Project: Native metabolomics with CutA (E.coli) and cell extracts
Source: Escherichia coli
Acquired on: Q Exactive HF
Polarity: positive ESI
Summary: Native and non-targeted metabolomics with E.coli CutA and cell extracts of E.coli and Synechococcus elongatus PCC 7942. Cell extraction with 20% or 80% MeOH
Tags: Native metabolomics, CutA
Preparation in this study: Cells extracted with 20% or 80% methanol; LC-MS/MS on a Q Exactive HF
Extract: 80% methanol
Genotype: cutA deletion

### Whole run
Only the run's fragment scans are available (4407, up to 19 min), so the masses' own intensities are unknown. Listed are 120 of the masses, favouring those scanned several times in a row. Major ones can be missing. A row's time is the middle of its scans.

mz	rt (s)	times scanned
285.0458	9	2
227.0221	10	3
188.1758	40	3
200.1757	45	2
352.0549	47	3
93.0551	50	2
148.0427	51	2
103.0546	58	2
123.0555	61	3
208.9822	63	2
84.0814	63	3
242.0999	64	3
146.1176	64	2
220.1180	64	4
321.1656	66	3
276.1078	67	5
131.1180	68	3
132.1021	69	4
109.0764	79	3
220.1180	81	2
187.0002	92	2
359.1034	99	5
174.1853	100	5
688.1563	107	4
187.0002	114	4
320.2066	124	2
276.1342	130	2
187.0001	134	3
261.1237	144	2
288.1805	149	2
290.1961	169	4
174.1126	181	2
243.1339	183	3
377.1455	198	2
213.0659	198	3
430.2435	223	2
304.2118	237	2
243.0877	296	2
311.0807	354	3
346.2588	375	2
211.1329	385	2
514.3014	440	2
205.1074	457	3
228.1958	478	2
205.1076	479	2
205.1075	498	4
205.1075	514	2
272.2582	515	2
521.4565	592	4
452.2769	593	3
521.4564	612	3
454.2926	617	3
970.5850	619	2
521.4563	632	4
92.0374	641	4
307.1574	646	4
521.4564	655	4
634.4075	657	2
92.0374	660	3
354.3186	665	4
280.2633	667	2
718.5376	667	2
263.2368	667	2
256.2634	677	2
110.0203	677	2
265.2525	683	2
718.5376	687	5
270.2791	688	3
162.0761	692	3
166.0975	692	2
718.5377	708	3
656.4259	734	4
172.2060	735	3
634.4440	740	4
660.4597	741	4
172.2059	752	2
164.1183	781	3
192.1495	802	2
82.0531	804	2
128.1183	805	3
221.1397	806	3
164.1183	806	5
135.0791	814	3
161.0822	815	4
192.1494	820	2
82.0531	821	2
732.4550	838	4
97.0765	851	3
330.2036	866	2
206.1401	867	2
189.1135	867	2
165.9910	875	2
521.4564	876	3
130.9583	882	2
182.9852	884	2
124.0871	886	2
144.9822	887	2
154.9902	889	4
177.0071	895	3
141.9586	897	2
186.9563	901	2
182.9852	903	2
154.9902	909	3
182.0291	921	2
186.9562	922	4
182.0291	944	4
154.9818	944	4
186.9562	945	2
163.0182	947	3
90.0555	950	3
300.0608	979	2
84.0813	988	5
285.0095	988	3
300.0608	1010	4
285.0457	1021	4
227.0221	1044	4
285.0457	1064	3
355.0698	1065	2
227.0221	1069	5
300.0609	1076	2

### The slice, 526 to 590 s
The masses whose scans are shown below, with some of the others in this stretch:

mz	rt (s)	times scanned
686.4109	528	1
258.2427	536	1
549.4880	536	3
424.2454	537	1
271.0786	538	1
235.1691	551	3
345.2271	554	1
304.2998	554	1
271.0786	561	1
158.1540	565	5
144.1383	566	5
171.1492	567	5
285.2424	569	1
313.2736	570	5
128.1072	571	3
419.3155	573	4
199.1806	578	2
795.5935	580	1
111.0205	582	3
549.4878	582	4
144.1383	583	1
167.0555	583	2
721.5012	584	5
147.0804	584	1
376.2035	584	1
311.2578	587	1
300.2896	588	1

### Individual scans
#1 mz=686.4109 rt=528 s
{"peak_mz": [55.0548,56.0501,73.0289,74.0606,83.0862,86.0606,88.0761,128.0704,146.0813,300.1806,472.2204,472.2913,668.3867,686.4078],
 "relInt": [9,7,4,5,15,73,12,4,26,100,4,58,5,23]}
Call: Tentative formulas, best first: C35H60NO12+ 0.80. If C35H60NO12+: peaks explained: 472.2913 C24H42NO8+, 300.1806 C15H26NO5+. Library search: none.

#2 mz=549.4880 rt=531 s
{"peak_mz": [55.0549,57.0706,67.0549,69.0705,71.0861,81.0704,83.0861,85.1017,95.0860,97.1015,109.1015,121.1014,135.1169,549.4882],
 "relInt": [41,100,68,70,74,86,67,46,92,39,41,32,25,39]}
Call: Ion formula C35H65O4+; adduct and structure open.

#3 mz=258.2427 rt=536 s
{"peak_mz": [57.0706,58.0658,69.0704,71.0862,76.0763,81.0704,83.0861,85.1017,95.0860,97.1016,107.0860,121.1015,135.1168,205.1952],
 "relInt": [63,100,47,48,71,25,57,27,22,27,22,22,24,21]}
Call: Fragment formulas: 83.0861 C6H11+, 71.0862 C5H11+, 57.0706 C4H9+. Ion formula C15H32NO2+; adduct and structure open.

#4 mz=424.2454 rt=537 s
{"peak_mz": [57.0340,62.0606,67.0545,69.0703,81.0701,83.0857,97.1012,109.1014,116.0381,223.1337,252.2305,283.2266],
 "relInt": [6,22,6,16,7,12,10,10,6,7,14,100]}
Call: [M+H]+ of LPE 14:1, C19H38NO7P (rule-based lipid annotation).

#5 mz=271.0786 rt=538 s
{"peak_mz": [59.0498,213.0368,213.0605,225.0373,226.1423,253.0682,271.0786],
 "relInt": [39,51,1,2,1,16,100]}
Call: Neutral losses: H2O to 253.0682. Fragment formulas: 253.0682 C16H13OS+, 213.0368 C13H9OS+, 59.0498 C3H7O+. Ion formula probably C16H15O2S+.
Possible structures for C16H14O2S [M+H]+ (probability): 2-(2-hydroxypropan-2-yl)thioxanthen-9-one, CC(C)(O)c1ccc2sc3ccccc3c(=O)c2c1 (in silico) (0.10); other (0.90)

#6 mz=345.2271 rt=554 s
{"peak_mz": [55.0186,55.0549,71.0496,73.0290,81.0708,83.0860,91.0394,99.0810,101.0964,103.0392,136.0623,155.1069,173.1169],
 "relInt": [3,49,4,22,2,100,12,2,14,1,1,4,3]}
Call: Ion formula C18H33O6+; adduct and structure open.

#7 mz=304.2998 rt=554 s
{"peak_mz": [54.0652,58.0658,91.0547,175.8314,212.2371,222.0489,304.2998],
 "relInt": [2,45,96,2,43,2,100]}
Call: Benzododecinium, CCCCCCCCCCCC[N+](C)(C)Cc1ccccc1 or a close isomer (C21H38N, [M]+).

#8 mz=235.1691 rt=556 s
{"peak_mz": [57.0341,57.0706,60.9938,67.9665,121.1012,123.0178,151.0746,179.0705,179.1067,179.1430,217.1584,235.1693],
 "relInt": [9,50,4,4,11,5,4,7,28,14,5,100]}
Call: Fragment formulas: 179.1067 C11H15O2+, 57.0706 C4H9+. C15H23O2+; most likely C15H22O2 as [M+H]+. No structure assigned.

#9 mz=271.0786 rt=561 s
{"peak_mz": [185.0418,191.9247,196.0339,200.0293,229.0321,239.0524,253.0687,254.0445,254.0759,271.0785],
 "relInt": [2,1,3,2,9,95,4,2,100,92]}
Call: Neutral losses: CH4O to 239.0524. Assigned ions: 253.0687 C16H13OS+, 239.0524 C15H11OS+, 229.0321 C13H9O2S+. Ion formula probably C16H15O2S+.

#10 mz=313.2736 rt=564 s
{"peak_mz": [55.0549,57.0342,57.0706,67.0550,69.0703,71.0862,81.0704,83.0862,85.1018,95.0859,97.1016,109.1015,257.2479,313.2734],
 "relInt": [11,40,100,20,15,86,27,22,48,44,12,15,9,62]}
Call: Fragment formulas: 95.0859 C7H11+, 85.1018 C6H13+, 71.0862 C5H11+, 57.0706 C4H9+. Ion formula C19H37O3+; adduct and structure open.

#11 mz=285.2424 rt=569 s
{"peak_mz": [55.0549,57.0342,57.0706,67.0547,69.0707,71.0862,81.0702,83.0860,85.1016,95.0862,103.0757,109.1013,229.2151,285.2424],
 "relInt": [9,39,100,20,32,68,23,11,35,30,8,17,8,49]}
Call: Ion formula C17H33O3+; adduct and structure open. Class: Glycerolipids.

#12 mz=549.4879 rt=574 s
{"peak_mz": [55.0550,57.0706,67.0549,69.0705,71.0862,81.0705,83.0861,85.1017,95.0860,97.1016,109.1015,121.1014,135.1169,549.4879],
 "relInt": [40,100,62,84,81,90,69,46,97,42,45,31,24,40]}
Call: Assigned ions: 95.0860 C7H11+, 57.0706 C4H9+. C35H65O4+; most likely C35H66O5 as [M+H-H2O]+. No structure assigned.

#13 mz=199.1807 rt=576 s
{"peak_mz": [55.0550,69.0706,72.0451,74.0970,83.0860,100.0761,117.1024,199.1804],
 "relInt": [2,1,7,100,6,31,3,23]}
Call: C11H23N2O+; most likely C11H22N2O as [M+H]+. No structure assigned.
Possible structures for C11H22N2O [M+H]+ (probability): 3-cyclohexyl-1,1-diethylurea, CCN(CC)C(=O)NC1CCCCC1 (0.20); other (0.80)

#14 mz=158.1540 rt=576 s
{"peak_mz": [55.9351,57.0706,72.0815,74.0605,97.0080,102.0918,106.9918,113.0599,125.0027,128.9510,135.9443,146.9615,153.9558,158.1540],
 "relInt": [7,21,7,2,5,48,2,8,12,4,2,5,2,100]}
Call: Neutral losses: C4H8 to 102.0918. Assigned ions: 102.0918 C5H12NO+, 72.0815 C4H10N+, 57.0706 C4H9+. C9H20NO+; most likely C9H19NO as [M+H]+. No structure assigned.
Possible structures for C9H19NO [M+H]+ (probability): 3-methyl-N-(2-methylpropyl)butanamide, CC(C)CNC(=O)CC(C)C (0.06); N-(2-methylpropyl)pentanamide, CCCCC(=O)NCC(C)C (0.06); N,N-dibutylformamide, CCCCN(C=O)CCCC (0.05); other (0.83)

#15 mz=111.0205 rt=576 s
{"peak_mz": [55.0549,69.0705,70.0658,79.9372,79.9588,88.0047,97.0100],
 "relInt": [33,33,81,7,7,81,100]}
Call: Formula: undetermined. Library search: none.

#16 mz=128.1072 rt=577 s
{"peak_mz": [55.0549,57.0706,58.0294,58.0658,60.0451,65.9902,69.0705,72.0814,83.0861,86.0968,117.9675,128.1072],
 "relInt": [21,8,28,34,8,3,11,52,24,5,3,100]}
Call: Ion formula C7H14NO+; adduct and structure open.

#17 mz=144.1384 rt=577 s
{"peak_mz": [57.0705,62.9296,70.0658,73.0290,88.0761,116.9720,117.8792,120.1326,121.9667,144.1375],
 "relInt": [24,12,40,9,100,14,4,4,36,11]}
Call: Fragments: 88.0761 C4H10NO+, 70.0658 C4H8N+, 57.0705 C4H9+. C8H18NO+; most likely C8H17NO as [M+H]+. No structure assigned.

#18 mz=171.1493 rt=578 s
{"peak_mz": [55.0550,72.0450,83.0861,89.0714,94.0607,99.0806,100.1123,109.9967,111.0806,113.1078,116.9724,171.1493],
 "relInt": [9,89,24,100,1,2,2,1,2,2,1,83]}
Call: C9H19N2O+; most likely C9H18N2O as [M+H]+. No structure assigned.
Possible structures for C9H18N2O [M+H]+ (probability): 3-Cyclohexyl-1,1-dimethylurea, CN(C)C(=O)NC1CCCCC1 (0.28); other (0.72)

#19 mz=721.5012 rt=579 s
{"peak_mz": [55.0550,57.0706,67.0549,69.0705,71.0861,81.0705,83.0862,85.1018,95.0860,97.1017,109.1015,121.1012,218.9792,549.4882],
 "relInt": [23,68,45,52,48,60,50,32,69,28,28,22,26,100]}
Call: C38H74O10P+; most likely C38H73O10P as [M+H]+. No structure assigned. Class: Glycerophospholipids.

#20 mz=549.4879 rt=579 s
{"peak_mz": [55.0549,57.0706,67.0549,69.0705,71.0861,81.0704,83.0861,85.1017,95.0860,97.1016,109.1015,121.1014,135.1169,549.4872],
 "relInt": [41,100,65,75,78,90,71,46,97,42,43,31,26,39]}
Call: Fragment formulas: 95.0860 C7H11+, 81.0704 C6H9+, 57.0706 C4H9+. C35H65O4+; most likely C35H66O5 as [M+H-H2O]+. No structure assigned. Class: Glycerolipids.

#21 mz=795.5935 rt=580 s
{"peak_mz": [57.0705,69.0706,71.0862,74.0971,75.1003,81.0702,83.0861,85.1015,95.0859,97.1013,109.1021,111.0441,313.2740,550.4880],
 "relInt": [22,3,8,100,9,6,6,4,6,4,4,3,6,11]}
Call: Low-mass fragments fit 95.0859 C7H11+, 81.0702 C6H9+, 74.0971 C4H12N+, 71.0862 C5H11+, 57.0705 C4H9+. Formula: undetermined. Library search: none.

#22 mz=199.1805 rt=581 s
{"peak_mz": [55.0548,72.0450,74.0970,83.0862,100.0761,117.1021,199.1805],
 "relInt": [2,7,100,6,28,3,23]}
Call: Assigned product ions: 100.0761 C5H10NO+, 74.0970 C4H12N+. C11H23N2O+; most likely C11H22N2O as [M+H]+. No structure assigned.
Possible structures for C11H22N2O [M+H]+ (probability): 3-cyclohexyl-1,1-diethylurea, CCN(CC)C(=O)NC1CCCCC1 (0.20); other (0.80)

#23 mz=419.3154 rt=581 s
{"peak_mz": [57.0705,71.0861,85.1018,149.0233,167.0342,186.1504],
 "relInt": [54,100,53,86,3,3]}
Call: Fragments: 149.0233 C8H5O3+, 71.0861 C5H11+. Formula only (level 4): C26H42O4, [M+H]+.

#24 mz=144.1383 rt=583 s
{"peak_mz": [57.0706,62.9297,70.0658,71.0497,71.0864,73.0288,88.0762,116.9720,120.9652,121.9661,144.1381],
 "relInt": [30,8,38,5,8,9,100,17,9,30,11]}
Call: C8H18NO+; most likely C8H17NO as [M+H]+. No structure assigned.

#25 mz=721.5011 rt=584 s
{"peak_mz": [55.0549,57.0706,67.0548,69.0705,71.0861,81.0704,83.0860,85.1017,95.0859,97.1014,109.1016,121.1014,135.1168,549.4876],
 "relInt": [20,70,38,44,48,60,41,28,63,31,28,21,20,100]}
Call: Fragment formulas: 549.4876 C35H65O4+, 95.0859 C7H11+, 81.0704 C6H9+, 71.0861 C5H11+, 69.0705 C5H9+, 57.0706 C4H9+. C38H74O10P+; most likely C38H73O10P as [M+H]+. No structure assigned.

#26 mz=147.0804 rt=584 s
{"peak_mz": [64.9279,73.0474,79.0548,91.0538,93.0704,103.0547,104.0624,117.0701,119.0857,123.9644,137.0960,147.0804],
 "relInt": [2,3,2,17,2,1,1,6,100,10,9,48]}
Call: Fragment formulas: 119.0857 C9H11+, 91.0538 C7H7+. Ion formula C10H11O+; adduct and structure open.

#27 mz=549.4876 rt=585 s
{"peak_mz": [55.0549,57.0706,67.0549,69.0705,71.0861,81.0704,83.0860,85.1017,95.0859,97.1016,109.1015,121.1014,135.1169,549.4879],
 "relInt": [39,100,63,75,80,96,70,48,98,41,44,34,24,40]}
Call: Fragments: 95.0859 C7H11+, 83.0860 C6H11+, 81.0704 C6H9+, 71.0861 C5H11+, 69.0705 C5H9+, 57.0706 C4H9+. C35H65O4+; most likely C35H66O5 as [M+H-H2O]+. No structure assigned.

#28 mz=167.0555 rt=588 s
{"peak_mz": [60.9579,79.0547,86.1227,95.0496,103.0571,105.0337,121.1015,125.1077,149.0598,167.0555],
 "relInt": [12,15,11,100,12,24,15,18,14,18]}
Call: Formula: undetermined. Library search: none.

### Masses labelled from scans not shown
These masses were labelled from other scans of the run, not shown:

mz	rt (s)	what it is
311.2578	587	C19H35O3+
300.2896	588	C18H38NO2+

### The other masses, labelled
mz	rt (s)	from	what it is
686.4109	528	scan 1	not assigned
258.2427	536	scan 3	C15H32NO2+
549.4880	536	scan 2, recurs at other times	C35H65O4+ (perhaps background, or a peak's tail)
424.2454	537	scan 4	LPE 14:1, C19H38NO7P [M+H]+
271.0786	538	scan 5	tentatively C16H15O2S+
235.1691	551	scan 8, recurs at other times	probably C15H22O2 [M+H]+ (perhaps background, or a peak's tail)
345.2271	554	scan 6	C18H33O6+
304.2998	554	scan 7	Benzododecinium or an isomer, C21H38N [M]+, usually a lab contaminant
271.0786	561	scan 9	tentatively C16H15O2S+
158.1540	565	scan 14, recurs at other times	probably C9H19NO [M+H]+ (perhaps background, or a peak's tail)
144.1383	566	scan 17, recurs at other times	probably C8H17NO [M+H]+ (perhaps background, or a peak's tail)
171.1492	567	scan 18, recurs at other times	probably C9H18N2O [M+H]+ (perhaps background, or a peak's tail)
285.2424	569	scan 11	C17H33O3+
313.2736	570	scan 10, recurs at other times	C19H37O3+ (perhaps background, or a peak's tail)
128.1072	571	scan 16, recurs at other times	C7H14NO+ (perhaps background, or a peak's tail)
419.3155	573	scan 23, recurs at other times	probably C26H42O4 [M+H]+ (perhaps background, or a peak's tail)
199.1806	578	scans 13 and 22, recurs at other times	probably C11H22N2O [M+H]+ (perhaps background, or a peak's tail)
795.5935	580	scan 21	not assigned
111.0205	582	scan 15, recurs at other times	not assigned (perhaps background, or a peak's tail)
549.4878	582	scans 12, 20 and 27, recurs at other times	probably C35H66O5 [M+H-H2O]+ (perhaps background, or a peak's tail)
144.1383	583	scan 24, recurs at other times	probably C8H17NO [M+H]+ (perhaps background, or a peak's tail)
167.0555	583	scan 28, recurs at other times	not assigned (perhaps background, or a peak's tail)
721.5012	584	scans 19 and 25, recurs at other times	probably C38H73O10P [M+H]+ (perhaps background, or a peak's tail)
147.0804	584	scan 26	C10H11O+
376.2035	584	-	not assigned